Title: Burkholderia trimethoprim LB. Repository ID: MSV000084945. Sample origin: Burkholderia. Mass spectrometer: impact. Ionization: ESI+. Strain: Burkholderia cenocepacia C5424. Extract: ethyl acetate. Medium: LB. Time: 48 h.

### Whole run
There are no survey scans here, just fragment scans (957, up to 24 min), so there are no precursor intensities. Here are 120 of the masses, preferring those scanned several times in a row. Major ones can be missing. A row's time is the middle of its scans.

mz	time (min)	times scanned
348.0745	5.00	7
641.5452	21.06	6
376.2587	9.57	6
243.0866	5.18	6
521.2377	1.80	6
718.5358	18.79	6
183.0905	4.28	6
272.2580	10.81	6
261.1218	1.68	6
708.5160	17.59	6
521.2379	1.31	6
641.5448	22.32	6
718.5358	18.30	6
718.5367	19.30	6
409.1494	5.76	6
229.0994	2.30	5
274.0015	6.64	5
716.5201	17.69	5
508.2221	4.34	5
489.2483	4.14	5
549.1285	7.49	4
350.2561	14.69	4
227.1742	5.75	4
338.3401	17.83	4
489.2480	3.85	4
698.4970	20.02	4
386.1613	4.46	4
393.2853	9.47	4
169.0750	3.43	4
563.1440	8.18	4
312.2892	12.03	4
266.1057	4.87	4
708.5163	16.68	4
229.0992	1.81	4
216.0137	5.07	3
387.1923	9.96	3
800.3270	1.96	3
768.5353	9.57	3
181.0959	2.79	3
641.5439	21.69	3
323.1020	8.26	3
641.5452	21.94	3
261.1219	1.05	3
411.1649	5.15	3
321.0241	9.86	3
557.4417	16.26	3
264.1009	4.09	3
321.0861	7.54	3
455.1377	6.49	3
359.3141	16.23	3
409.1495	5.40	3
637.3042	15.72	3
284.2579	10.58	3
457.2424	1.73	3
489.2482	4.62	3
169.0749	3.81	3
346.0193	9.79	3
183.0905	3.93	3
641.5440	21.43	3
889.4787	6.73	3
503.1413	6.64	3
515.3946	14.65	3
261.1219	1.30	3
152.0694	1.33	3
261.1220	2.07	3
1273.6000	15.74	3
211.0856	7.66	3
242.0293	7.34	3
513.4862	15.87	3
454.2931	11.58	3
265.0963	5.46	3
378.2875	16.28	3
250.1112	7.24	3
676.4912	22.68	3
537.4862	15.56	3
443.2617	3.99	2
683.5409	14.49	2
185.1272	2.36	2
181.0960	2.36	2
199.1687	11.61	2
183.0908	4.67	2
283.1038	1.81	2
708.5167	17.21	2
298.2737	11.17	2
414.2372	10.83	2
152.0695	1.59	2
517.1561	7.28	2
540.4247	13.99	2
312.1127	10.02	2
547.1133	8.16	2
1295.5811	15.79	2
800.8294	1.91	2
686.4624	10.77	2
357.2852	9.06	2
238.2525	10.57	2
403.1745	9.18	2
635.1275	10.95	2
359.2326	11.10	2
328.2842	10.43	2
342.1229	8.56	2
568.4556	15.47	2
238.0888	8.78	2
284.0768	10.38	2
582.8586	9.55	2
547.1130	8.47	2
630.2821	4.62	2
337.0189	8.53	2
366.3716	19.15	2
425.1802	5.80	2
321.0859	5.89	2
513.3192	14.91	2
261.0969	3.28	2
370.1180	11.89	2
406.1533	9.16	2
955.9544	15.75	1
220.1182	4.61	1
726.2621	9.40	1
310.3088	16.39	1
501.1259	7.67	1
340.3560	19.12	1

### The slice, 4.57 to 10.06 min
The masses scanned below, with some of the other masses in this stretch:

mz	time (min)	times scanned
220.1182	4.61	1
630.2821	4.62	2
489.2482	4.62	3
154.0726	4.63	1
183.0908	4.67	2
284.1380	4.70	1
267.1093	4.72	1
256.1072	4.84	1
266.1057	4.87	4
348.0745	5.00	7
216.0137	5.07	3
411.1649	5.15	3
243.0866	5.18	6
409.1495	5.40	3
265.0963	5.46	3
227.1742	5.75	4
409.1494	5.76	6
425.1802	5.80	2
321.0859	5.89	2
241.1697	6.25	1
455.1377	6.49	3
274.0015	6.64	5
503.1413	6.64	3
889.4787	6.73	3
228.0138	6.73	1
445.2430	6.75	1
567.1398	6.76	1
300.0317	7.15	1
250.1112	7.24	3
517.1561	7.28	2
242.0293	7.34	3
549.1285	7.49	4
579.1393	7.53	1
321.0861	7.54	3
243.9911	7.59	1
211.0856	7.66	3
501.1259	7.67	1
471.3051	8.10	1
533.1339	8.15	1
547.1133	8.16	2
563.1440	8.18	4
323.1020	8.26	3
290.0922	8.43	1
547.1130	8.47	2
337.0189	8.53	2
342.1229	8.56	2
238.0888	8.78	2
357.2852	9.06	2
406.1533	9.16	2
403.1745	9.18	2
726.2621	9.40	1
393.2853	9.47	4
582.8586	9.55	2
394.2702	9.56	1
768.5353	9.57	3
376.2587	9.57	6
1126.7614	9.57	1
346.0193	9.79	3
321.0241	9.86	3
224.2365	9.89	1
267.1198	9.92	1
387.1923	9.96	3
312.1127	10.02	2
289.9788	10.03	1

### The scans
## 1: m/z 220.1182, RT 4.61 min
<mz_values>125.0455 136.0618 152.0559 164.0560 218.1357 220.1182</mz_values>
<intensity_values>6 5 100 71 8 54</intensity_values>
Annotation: C10H14N5O+; most likely C10H13N5O as [M+H]+. No structure assigned. (p = 0.99).
Ranked candidates for C10H13N5O [M+H]+:
8-oxo-isopentenyladenine, CC(C)=CCNc1ncnc2[nH]c(=O)[nH]c12 (42%)
6-(3-methylbut-2-enylimino)-3,5-dihydropurin-2-one, CC(C)=CCN=C1NC(=O)NC2=NC=NC21 (18%)
none of these (40%)
Annotated peaks:
m/z 125.0455 C4H5N4O+
m/z 136.0618 C5H6N5+
m/z 152.0559 C5H6N5O+
m/z 164.0560 C6H6N5O+
m/z 220.1182 C10H14N5O+ precursor

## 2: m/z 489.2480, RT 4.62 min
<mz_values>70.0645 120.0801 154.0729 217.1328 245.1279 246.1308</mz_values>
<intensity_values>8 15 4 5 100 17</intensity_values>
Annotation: Ion formula C28H33N4O4+; adduct and structure open. (p = 1.00). Likely class: Carboxylic acids and derivatives.
Annotated peaks:
m/z 70.0645 C4H8N+
m/z 120.0801 C8H10N+
m/z 217.1328 C13H17N2O+
m/z 245.1279 C14H17N2O2+

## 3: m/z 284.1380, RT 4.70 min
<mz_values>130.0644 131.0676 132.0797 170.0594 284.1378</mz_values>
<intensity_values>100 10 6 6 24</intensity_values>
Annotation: cyclo(L-Trp-L-Pro), O=C1NC(Cc2c[nH]c3ccccc23)C(=O)N2CCCC12 or a close isomer (C16H17N3O2, [M+H]+). (p = 0.98).
Annotated peaks:
m/z 130.0644 C9H8N+
m/z 132.0797 C9H10N+
m/z 170.0594 C11H8NO+
m/z 284.1378 C16H18N3O2+ precursor

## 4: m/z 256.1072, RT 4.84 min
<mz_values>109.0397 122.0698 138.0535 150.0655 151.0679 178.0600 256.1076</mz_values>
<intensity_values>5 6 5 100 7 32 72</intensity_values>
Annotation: C14H14N3O2+; most likely C14H13N3O2 as [M+H]+. No structure assigned. (p = 0.96).
Annotated peaks:
m/z 109.0397 C5H5N2O+
m/z 122.0698 C6H8N3+
m/z 138.0535 C7H8NO2+
m/z 150.0655 C7H8N3O+
m/z 178.0600 C8H8N3O2+
m/z 256.1076 C14H14N3O2+ precursor

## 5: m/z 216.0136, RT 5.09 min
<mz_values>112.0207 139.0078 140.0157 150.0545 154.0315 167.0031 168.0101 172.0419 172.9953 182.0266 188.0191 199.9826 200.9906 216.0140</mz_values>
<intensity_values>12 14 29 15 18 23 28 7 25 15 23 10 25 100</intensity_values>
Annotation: C8H10NO2S2+; most likely C8H9NO2S2 as [M+H]+. No structure assigned. (p = 0.94). Likely class: Organooxygen compounds.
Ranked candidates for C8H9NO2S2 [M+H]+:
CSC1=CC(=O)C(N)=C(SC)C1=O (in silico) (8%)
CSC1=C(SC)C(=O)C(N)=CC1=O (in silico) (7%)
none of these (85%)
Annotated peaks:
m/z 112.0207 C5H6NS+
m/z 139.0078 C6H5NOS+•
m/z 140.0157 C6H6NOS+
m/z 150.0545 C8H8NO2+
m/z 154.0315 C7H8NOS+
m/z 167.0031 C7H5NO2S+•
m/z 168.0101 C7H6NO2S+
m/z 172.0419 C7H10NO2S+
m/z 172.9953 C6H7NOS2+•
m/z 182.0266 C8H8NO2S+
m/z 188.0191 C7H10NOS2+
m/z 199.9826 C7H6NO2S2+
m/z 200.9906 C7H7NO2S2+•
m/z 216.0140 C8H10NO2S2+ precursor

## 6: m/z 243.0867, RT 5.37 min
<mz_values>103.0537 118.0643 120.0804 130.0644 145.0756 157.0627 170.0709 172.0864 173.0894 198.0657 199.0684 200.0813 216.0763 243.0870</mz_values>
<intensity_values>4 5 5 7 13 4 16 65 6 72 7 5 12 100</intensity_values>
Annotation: C12H10N4O2, seen as [M+H]+. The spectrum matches lumichrome, Cc1cc2nc3[nH]c(=O)[nH]c(=O)c3nc2cc1C (MSI level 2).
Annotated peaks:
m/z 103.0537 C8H7+
m/z 118.0643 C8H8N+
m/z 130.0644 C9H8N+
m/z 145.0756 C9H9N2+
m/z 170.0709 C10H8N3+
m/z 172.0864 C10H10N3+
m/z 198.0657 C11H8N3O+
m/z 200.0813 C11H10N3O+
m/z 216.0763 C11H10N3O2+
m/z 243.0870 C12H11N4O2+ precursor

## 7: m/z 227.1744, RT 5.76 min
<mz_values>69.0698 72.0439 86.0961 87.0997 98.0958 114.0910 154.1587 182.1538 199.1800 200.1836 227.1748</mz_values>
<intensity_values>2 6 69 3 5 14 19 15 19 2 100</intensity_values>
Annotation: Ion formula C12H23N2O2+; adduct and structure open. (p = 1.00).
Annotated peaks:
m/z 72.0439 C3H6NO+
m/z 86.0961 C5H12N+
m/z 98.0958 C6H12N+
m/z 114.0910 C6H12NO+
m/z 154.1587 C10H20N+
m/z 182.1538 C11H20NO+
m/z 199.1800 C11H23N2O+
m/z 227.1748 C12H23N2O2+ precursor

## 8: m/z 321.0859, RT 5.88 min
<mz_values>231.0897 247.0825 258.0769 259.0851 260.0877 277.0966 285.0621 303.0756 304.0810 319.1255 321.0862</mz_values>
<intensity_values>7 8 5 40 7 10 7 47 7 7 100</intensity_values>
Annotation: C18H13N2O4+; most likely C18H12N2O4 as [M+H]+. No structure assigned. (p = 0.97).
Annotated peaks:
m/z 231.0897 C16H11N2+
m/z 259.0851 C17H11N2O+
m/z 277.0966 C17H13N2O2+
m/z 303.0756 C18H11N2O3+
m/z 321.0862 C18H13N2O4+ precursor

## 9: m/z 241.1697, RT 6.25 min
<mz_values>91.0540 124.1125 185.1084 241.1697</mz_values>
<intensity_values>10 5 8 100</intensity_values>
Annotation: C16H21N2+; most likely C16H20N2 as [M+H]+. No structure assigned. (p = 0.98).
Ranked candidates:
Benzathine, c1ccc(CNCCNCc2ccccc2)cc1 as [M+H]+ (37%)
1-benzyl-N-tert-butylpyridin-1-ium-4-amine, CC(C)(C)Nc1cc[n+](Cc2ccccc2)cc1 as [M]+ (5%)
none of these (58%)
Annotated peaks:
m/z 91.0540 C7H7+
m/z 124.1125 C8H14N+
m/z 241.1697 C16H21N2+ precursor

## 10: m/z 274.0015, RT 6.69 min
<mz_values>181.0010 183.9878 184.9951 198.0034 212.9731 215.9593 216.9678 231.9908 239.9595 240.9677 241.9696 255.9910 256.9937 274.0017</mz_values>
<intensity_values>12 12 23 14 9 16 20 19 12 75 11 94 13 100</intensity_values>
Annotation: [M+H]+, C10H11NO2S3, c1(O)cc(SC)c2c(c1SC)SCC(=O)N2, 7-hydroxy-5,8-bis(methylsulanyl)-4H-1,4-benzothiazin-3-one [level 2].
Annotated peaks:
m/z 181.0010 C8H7NS2+•
m/z 183.9878 C7H6NOS2+
m/z 184.9951 C7H7NOS2+•
m/z 198.0034 C8H8NOS2+
m/z 212.9731 C8H7NS3+•
m/z 215.9593 C7H6NOS3+
m/z 216.9678 C7H7NOS3+•
m/z 231.9908 C8H10NOS3+
m/z 239.9595 C9H6NOS3+
m/z 240.9677 C9H7NOS3+•
m/z 255.9910 C10H10NOS3+
m/z 274.0017 C10H12NO2S3+ precursor

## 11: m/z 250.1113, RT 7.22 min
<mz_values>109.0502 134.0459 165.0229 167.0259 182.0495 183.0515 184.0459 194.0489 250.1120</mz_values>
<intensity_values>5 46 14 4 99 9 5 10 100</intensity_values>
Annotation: C11H16N5S+; most likely C11H15N5S as [M+H]+. No structure assigned. (p = 0.98). Likely class: Imidazopyrimidines.
Ranked candidates for C11H15N5S [M+H]+:
N-(3-methylbut-2-enyl)-2-methylsulfanyl-7H-purin-6-amine, CSc1nc(NCC=C(C)C)c2[nH]cnc2n1 (34%)
none of these (66%)
Annotated peaks:
m/z 109.0502 C4H5N4+
m/z 134.0459 C5H4N5+
m/z 165.0229 C6H5N4S+
m/z 182.0495 C6H8N5S+
m/z 194.0489 C7H8N5S+
m/z 250.1120 C11H16N5S+ precursor

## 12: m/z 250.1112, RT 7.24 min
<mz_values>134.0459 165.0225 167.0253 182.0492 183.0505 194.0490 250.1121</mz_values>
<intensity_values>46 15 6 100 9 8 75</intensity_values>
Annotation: C11H16N5S+; most likely C11H15N5S as [M+H]+. No structure assigned. (p = 0.98).
Ranked candidates for C11H15N5S [M+H]+:
N-(3-methylbut-2-enyl)-2-methylsulfanyl-7H-purin-6-amine, CSc1nc(NCC=C(C)C)c2[nH]cnc2n1 (34%)
none of these (66%)
Annotated peaks:
m/z 134.0459 C5H4N5+
m/z 165.0225 C6H5N4S+
m/z 182.0492 C6H8N5S+
m/z 194.0490 C7H8N5S+
m/z 250.1121 C11H16N5S+ precursor

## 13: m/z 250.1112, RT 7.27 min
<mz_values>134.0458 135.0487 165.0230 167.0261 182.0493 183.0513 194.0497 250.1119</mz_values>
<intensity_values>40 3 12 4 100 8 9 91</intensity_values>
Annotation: C11H16N5S+; most likely C11H15N5S as [M+H]+. No structure assigned. (p = 0.98).
Ranked candidates for C11H15N5S [M+H]+:
N-(3-methylbut-2-enyl)-2-methylsulfanyl-7H-purin-6-amine, CSc1nc(NCC=C(C)C)c2[nH]cnc2n1 (34%)
none of these (66%)
Annotated peaks:
m/z 134.0458 C5H4N5+
m/z 165.0230 C6H5N4S+
m/z 182.0493 C6H8N5S+
m/z 194.0497 C7H8N5S+
m/z 250.1119 C11H16N5S+ precursor

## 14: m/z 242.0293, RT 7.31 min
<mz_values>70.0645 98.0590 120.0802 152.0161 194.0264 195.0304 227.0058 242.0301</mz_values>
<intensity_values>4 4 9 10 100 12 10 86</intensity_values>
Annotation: C10H12NO2S2+; most likely C10H11NO2S2 as [M+H]+. No structure assigned. (p = 0.72).
Annotated peaks:
m/z 98.0590 C5H8NO+
m/z 120.0802 C8H10N+
m/z 152.0161 C7H6NOS+
m/z 194.0264 C9H8NO2S+
m/z 227.0058 C9H9NO2S2+•
m/z 242.0301 C10H12NO2S2+ precursor

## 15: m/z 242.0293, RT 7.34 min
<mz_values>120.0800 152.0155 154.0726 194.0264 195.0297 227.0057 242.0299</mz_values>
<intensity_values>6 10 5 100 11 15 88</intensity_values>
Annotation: C10H12NO2S2+; most likely C10H11NO2S2 as [M+H]+. No structure assigned. (p = 0.72).
Annotated peaks:
m/z 120.0800 C8H10N+
m/z 152.0155 C7H6NOS+
m/z 194.0264 C9H8NO2S+
m/z 227.0057 C9H9NO2S2+•
m/z 242.0299 C10H12NO2S2+ precursor

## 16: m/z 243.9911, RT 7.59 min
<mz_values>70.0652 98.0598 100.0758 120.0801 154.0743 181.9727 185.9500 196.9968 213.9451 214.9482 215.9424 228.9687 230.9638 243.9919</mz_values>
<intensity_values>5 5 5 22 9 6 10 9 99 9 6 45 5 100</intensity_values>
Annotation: C9H10NOS3+; most likely C9H9NOS3 as [M+H]+. No structure assigned. (p = 0.98).
Ranked candidates for C9H9NOS3 [M+H]+:
CSc1nc2ccc(O)c(SC)c2s1 (in silico) (8%)
CSc1cc(O)c2nc(SC)sc2c1 (in silico) (5%)
CSc1nc2c(SC)cc(O)cc2s1 (in silico) (3%)
none of these (84%)
Annotated peaks:
m/z 98.0598 C5H8NO+
m/z 120.0801 C8H10N+
m/z 181.9727 C7H4NOS2+
m/z 185.9500 C6H4NS3+
m/z 213.9451 C7H4NOS3+
m/z 228.9687 C8H7NOS3+•
m/z 243.9919 C9H10NOS3+ precursor

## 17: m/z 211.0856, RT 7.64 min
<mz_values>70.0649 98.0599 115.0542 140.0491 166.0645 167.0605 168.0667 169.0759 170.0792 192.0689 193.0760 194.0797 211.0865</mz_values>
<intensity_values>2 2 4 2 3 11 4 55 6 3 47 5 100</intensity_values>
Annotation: Formula C13H10N2O, ion [M+H]+. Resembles 1-acetyl beta carboline (c1ccc2c(c1)[nH]c1c(C(C)=O)nccc12) but not peak for peak; possibly an isomer.
Annotated peaks:
m/z 166.0645 C12H8N+
m/z 167.0605 C11H7N2+
m/z 169.0759 C11H9N2+
m/z 193.0760 C13H9N2+
m/z 211.0865 C13H11N2O+ precursor

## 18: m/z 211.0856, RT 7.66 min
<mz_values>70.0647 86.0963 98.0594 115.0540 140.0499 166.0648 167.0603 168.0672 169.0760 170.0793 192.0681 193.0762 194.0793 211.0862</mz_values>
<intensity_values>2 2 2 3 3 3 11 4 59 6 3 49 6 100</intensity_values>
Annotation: C13H10N2O, seen as [M+H]+. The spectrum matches 1-acetyl beta carboline, CC(=O)c1nccc2c1[nH]c1ccccc12 (MSI level 2). Isomers are not excluded.
Annotated peaks:
m/z 166.0648 C12H8N+
m/z 167.0603 C11H7N2+
m/z 169.0760 C11H9N2+
m/z 193.0762 C13H9N2+
m/z 211.0862 C13H11N2O+ precursor

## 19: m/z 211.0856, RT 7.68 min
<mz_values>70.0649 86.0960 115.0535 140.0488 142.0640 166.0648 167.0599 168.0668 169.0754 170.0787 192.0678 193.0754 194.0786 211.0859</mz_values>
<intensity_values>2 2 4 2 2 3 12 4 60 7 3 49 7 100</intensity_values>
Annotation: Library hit: 1-acetyl beta carboline; C13H10N2O; [M+H]+; CC(=O)c1nccc2c1[nH]c1ccccc12.
Annotated peaks:
m/z 166.0648 C12H8N+
m/z 167.0599 C11H7N2+
m/z 169.0754 C11H9N2+
m/z 193.0754 C13H9N2+
m/z 211.0859 C13H11N2O+ precursor

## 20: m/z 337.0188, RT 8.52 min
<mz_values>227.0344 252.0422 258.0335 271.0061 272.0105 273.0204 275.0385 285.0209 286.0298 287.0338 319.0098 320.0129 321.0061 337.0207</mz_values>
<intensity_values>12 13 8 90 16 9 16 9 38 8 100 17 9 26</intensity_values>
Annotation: C15H13O5S2+; most likely C15H12O5S2 as [M+H]+. No structure assigned. (p = 0.93).
Annotated peaks:
m/z 227.0344 C13H7O4+
m/z 273.0204 C14H9O4S+
m/z 275.0385 C14H11O4S+
m/z 285.0209 C15H9O4S+
m/z 286.0298 C15H10O4S+•
m/z 319.0098 C15H11O4S2+
m/z 337.0207 C15H13O5S2+ precursor

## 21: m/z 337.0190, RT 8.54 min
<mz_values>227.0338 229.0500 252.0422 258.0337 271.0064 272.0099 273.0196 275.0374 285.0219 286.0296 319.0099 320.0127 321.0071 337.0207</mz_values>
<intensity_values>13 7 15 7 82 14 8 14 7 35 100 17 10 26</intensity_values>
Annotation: C15H13O5S2+; most likely C15H12O5S2 as [M+H]+. No structure assigned. (p = 0.93).
Annotated peaks:
m/z 227.0338 C13H7O4+
m/z 229.0500 C13H9O4+
m/z 252.0422 C15H8O4+•
m/z 273.0196 C14H9O4S+
m/z 275.0374 C14H11O4S+
m/z 286.0296 C15H10O4S+•
m/z 319.0099 C15H11O4S2+
m/z 337.0207 C15H13O5S2+ precursor

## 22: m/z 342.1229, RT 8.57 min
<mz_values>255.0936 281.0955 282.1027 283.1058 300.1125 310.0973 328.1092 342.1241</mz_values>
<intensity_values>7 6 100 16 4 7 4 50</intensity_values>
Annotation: C21H16N3O2+; most likely C21H15N3O2 as [M+H]+. No structure assigned. (p = 0.96).
Ranked candidates for C21H15N3O2 [M+H]+:
COC(=O)c1cc2c([nH]c3ccccc32)c(-c2c[nH]c3ccccc23)n1 (45%)
COC(=O)c1cc2c([nH]c3ccccc32)c(-c2cc3ccccc3[nH]2)n1 (17%)
none of these (38%)
Annotated peaks:
m/z 282.1027 C19H12N3+
m/z 310.0973 C20H12N3O+
m/z 328.1092 C20H14N3O2+
m/z 342.1241 C21H16N3O2+ precursor

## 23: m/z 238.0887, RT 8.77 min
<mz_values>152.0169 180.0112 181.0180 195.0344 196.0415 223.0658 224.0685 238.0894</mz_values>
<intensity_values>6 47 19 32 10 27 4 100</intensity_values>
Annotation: Best formula C12H15NO2S as [M+H]+; not identified further.
Annotated peaks:
m/z 152.0169 C7H6NOS+
m/z 180.0112 C8H6NO2S+
m/z 181.0180 C8H7NO2S+•
m/z 195.0344 C9H9NO2S+•
m/z 196.0415 C9H10NO2S+
m/z 223.0658 C11H13NO2S+•
m/z 238.0894 C12H16NO2S+ precursor

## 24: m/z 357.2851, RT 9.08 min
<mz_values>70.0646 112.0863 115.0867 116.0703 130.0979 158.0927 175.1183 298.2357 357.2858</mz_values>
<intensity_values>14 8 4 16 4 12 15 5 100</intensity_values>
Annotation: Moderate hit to Arg-C12:0, CCCCCCCCCCCC(=O)NC(CCCN=C(N)N)C(=O)O; C18H36N4O3 as [M+H]+. The formula is firmer than the structure. Branching and double-bond position are not determined by this spectrum.
Annotated peaks:
m/z 70.0646 C4H8N+
m/z 112.0863 C5H10N3+
m/z 115.0867 C5H11N2O+
m/z 116.0703 C5H10NO2+
m/z 130.0979 C5H12N3O+
m/z 158.0927 C6H12N3O2+
m/z 175.1183 C6H15N4O2+
m/z 298.2357 C17H32NO3+
m/z 357.2858 C18H37N4O3+ precursor

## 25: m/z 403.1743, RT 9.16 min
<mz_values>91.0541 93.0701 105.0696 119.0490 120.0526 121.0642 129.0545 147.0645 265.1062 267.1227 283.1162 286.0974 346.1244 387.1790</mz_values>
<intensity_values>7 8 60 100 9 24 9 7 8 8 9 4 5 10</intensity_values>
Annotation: C22H27O7+; most likely C22H26O7 as [M+H]+. No structure assigned. (p = 0.96).
Ranked candidates for C22H26O7 [M+H]+:
Cc1ccc(C2OC3COC(c4ccc(CO)cc4)OC3C(C(O)CO)O2)cc1 (in silico) (6%)
Cc1ccc(C2OCC3OC(c4ccc(CO)cc4)OC(C(O)CO)C3O2)cc1 (in silico) (4%)
Cc1ccc(C(=O)OCC(O)C(O)C(O)C2COC(c3ccc(C)cc3)O2)cc1 (in silico) (4%)
none of these (86%)
Annotated peaks:
m/z 91.0541 C7H7+
m/z 93.0701 C7H9+
m/z 105.0696 C8H9+
m/z 119.0490 C8H7O+
m/z 121.0642 C8H9O+
m/z 129.0545 C6H9O3+
m/z 147.0645 C6H11O4+
m/z 265.1062 C14H17O5+
m/z 267.1227 C14H19O5+
m/z 283.1162 C14H19O6+

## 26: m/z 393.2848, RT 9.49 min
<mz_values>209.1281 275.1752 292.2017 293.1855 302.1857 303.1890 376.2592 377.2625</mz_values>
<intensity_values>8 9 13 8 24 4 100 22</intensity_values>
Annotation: Ion formula C21H37N4O3+; adduct and structure open. (p = 0.97).
Annotated peaks:
m/z 209.1281 C11H17N2O2+
m/z 275.1752 C16H23N2O2+
m/z 292.2017 C16H26N3O2+
m/z 293.1855 C16H25N2O3+
m/z 302.1857 C19H26O3+•
m/z 376.2592 C21H34N3O3+

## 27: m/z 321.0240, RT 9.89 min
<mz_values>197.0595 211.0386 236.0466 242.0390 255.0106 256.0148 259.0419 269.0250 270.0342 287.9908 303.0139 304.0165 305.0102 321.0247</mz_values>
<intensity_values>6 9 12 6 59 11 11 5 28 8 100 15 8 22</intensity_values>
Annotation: Likely metal adduct ion. (p = 0.56)

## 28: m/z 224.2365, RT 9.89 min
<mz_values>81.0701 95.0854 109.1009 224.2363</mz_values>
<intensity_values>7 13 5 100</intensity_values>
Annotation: Ion formula C15H30N+; adduct and structure open. (p = 1.00).
Annotated peaks:
m/z 81.0701 C6H9+
m/z 95.0854 C7H11+
m/z 109.1009 C8H13+
m/z 224.2363 C15H30N+ precursor

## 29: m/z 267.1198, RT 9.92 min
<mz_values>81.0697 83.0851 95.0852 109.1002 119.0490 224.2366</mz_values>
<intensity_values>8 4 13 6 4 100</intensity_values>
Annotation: Fragments with one fitting formula: 95.0852 C7H11+, 81.0697 C6H9+. No formula scored well. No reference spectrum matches.

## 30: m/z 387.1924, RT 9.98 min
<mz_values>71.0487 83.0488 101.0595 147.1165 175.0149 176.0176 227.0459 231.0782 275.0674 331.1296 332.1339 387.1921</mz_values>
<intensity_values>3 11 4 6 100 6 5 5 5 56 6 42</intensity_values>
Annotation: Tentative composition C21H27N2O5+.

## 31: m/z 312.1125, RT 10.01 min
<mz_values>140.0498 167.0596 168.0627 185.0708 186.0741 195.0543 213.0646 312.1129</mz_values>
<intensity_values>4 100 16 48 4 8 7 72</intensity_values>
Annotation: C20H14N3O+; most likely C20H13N3O as [M+H]+. No structure assigned. (p = 0.99).
Ranked candidates for C20H13N3O [M+H]+:
(1H-Indol-3-yl)(9H-pyrido[3,4-b]indol-1-yl)methanone, O=C(c1c[nH]c2ccccc12)c1nccc2c1[nH]c1ccccc12 (50%)
Marinoquinoline F, O=C(c1c[nH]c2ccccc12)c1nc2ccccc2c2cc[nH]c12 (12%)
none of these (38%)
Annotated peaks:
m/z 140.0498 C10H6N+
m/z 167.0596 C11H7N2+
m/z 185.0708 C11H9N2O+
m/z 195.0543 C12H7N2O+
m/z 312.1129 C20H14N3O+ precursor

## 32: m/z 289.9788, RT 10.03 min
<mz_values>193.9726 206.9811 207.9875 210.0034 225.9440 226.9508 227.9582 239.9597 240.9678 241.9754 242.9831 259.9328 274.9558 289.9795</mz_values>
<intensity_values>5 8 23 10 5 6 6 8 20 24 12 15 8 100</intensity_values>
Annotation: Likely inorganic or metal-containing ion. (p = 0.80)

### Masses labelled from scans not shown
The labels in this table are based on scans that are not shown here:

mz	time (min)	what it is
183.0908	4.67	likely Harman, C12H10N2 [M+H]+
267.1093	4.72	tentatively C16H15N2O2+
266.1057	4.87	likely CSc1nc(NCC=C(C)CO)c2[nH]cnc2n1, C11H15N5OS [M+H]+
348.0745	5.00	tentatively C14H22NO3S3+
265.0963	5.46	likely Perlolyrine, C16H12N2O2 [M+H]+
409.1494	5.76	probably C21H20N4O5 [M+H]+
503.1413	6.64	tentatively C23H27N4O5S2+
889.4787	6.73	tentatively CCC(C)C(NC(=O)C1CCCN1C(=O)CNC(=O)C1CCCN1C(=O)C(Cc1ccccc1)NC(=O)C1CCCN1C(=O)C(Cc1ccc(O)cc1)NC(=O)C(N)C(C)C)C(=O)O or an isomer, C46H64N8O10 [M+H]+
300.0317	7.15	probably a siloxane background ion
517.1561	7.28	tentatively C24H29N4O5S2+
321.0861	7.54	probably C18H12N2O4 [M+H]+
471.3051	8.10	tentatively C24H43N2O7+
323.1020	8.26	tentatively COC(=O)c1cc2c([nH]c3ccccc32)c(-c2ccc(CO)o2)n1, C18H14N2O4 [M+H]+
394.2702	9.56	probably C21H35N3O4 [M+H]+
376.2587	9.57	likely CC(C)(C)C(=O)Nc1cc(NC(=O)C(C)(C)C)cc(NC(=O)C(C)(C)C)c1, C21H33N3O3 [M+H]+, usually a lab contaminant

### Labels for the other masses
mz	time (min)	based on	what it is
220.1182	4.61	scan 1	probably C10H13N5O [M+H]+
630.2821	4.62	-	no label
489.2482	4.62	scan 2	C28H33N4O4+
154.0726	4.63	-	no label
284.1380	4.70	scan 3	cyclo(L-Trp-L-Pro) or an isomer, C16H17N3O2 [M+H]+
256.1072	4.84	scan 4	probably C14H13N3O2 [M+H]+
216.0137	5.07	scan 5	probably C8H9NO2S2 [M+H]+
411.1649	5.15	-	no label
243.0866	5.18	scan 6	putatively lumichrome, C12H10N4O2 [M+H]+
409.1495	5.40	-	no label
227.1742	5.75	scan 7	C12H23N2O2+
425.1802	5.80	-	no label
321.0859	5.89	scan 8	probably C18H12N2O4 [M+H]+
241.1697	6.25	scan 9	probably C16H20N2 [M+H]+
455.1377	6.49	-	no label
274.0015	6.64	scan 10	putatively 7-hydroxy-5,8-bis(methylsulanyl)-4H-1,4-benzothiazin-3-one, C10H11NO2S3 [M+H]+
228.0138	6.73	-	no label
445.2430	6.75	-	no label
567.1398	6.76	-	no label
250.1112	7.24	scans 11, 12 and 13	probably C11H15N5S [M+H]+
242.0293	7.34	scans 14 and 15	probably C10H11NO2S2 [M+H]+
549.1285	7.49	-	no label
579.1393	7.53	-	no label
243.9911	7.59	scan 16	probably C9H9NOS3 [M+H]+
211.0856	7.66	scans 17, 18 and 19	putatively 1-acetyl beta carboline, C13H10N2O [M+H]+
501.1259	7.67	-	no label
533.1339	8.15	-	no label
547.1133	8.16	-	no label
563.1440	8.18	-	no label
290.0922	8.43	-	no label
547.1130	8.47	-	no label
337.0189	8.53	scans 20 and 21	probably C15H12O5S2 [M+H]+
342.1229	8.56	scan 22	probably C21H15N3O2 [M+H]+
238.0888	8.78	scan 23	probably C12H15NO2S [M+H]+
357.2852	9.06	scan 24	tentatively Arg-C12:0 or an isomer, C18H36N4O3 [M+H]+
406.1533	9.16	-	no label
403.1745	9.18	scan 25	probably C22H26O7 [M+H]+
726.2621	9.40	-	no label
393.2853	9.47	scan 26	C21H37N4O3+
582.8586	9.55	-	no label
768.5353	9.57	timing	probably [2M+NH4]+ of the molecule that gives 376.2587 (C21H33N3O3), usually a lab contaminant
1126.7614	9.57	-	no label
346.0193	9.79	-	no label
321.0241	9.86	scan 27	probably a metal adduct ion
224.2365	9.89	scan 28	C15H30N+
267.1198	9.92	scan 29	no label
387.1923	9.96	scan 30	tentatively C21H27N2O5+
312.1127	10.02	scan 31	probably C20H13N3O [M+H]+
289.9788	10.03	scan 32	probably an inorganic or metal-containing ion

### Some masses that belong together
- At 9.57 min, 2 masses probably come from one molecule, likely CC(C)(C)C(=O)Nc1cc(NC(=O)C(C)(C)C)cc(NC(=O)C(C)(C)C)c1 (C21H33N3O3), usually a lab contaminant: 376.2587 [M+H]+ and 768.5353 [2M+NH4]+.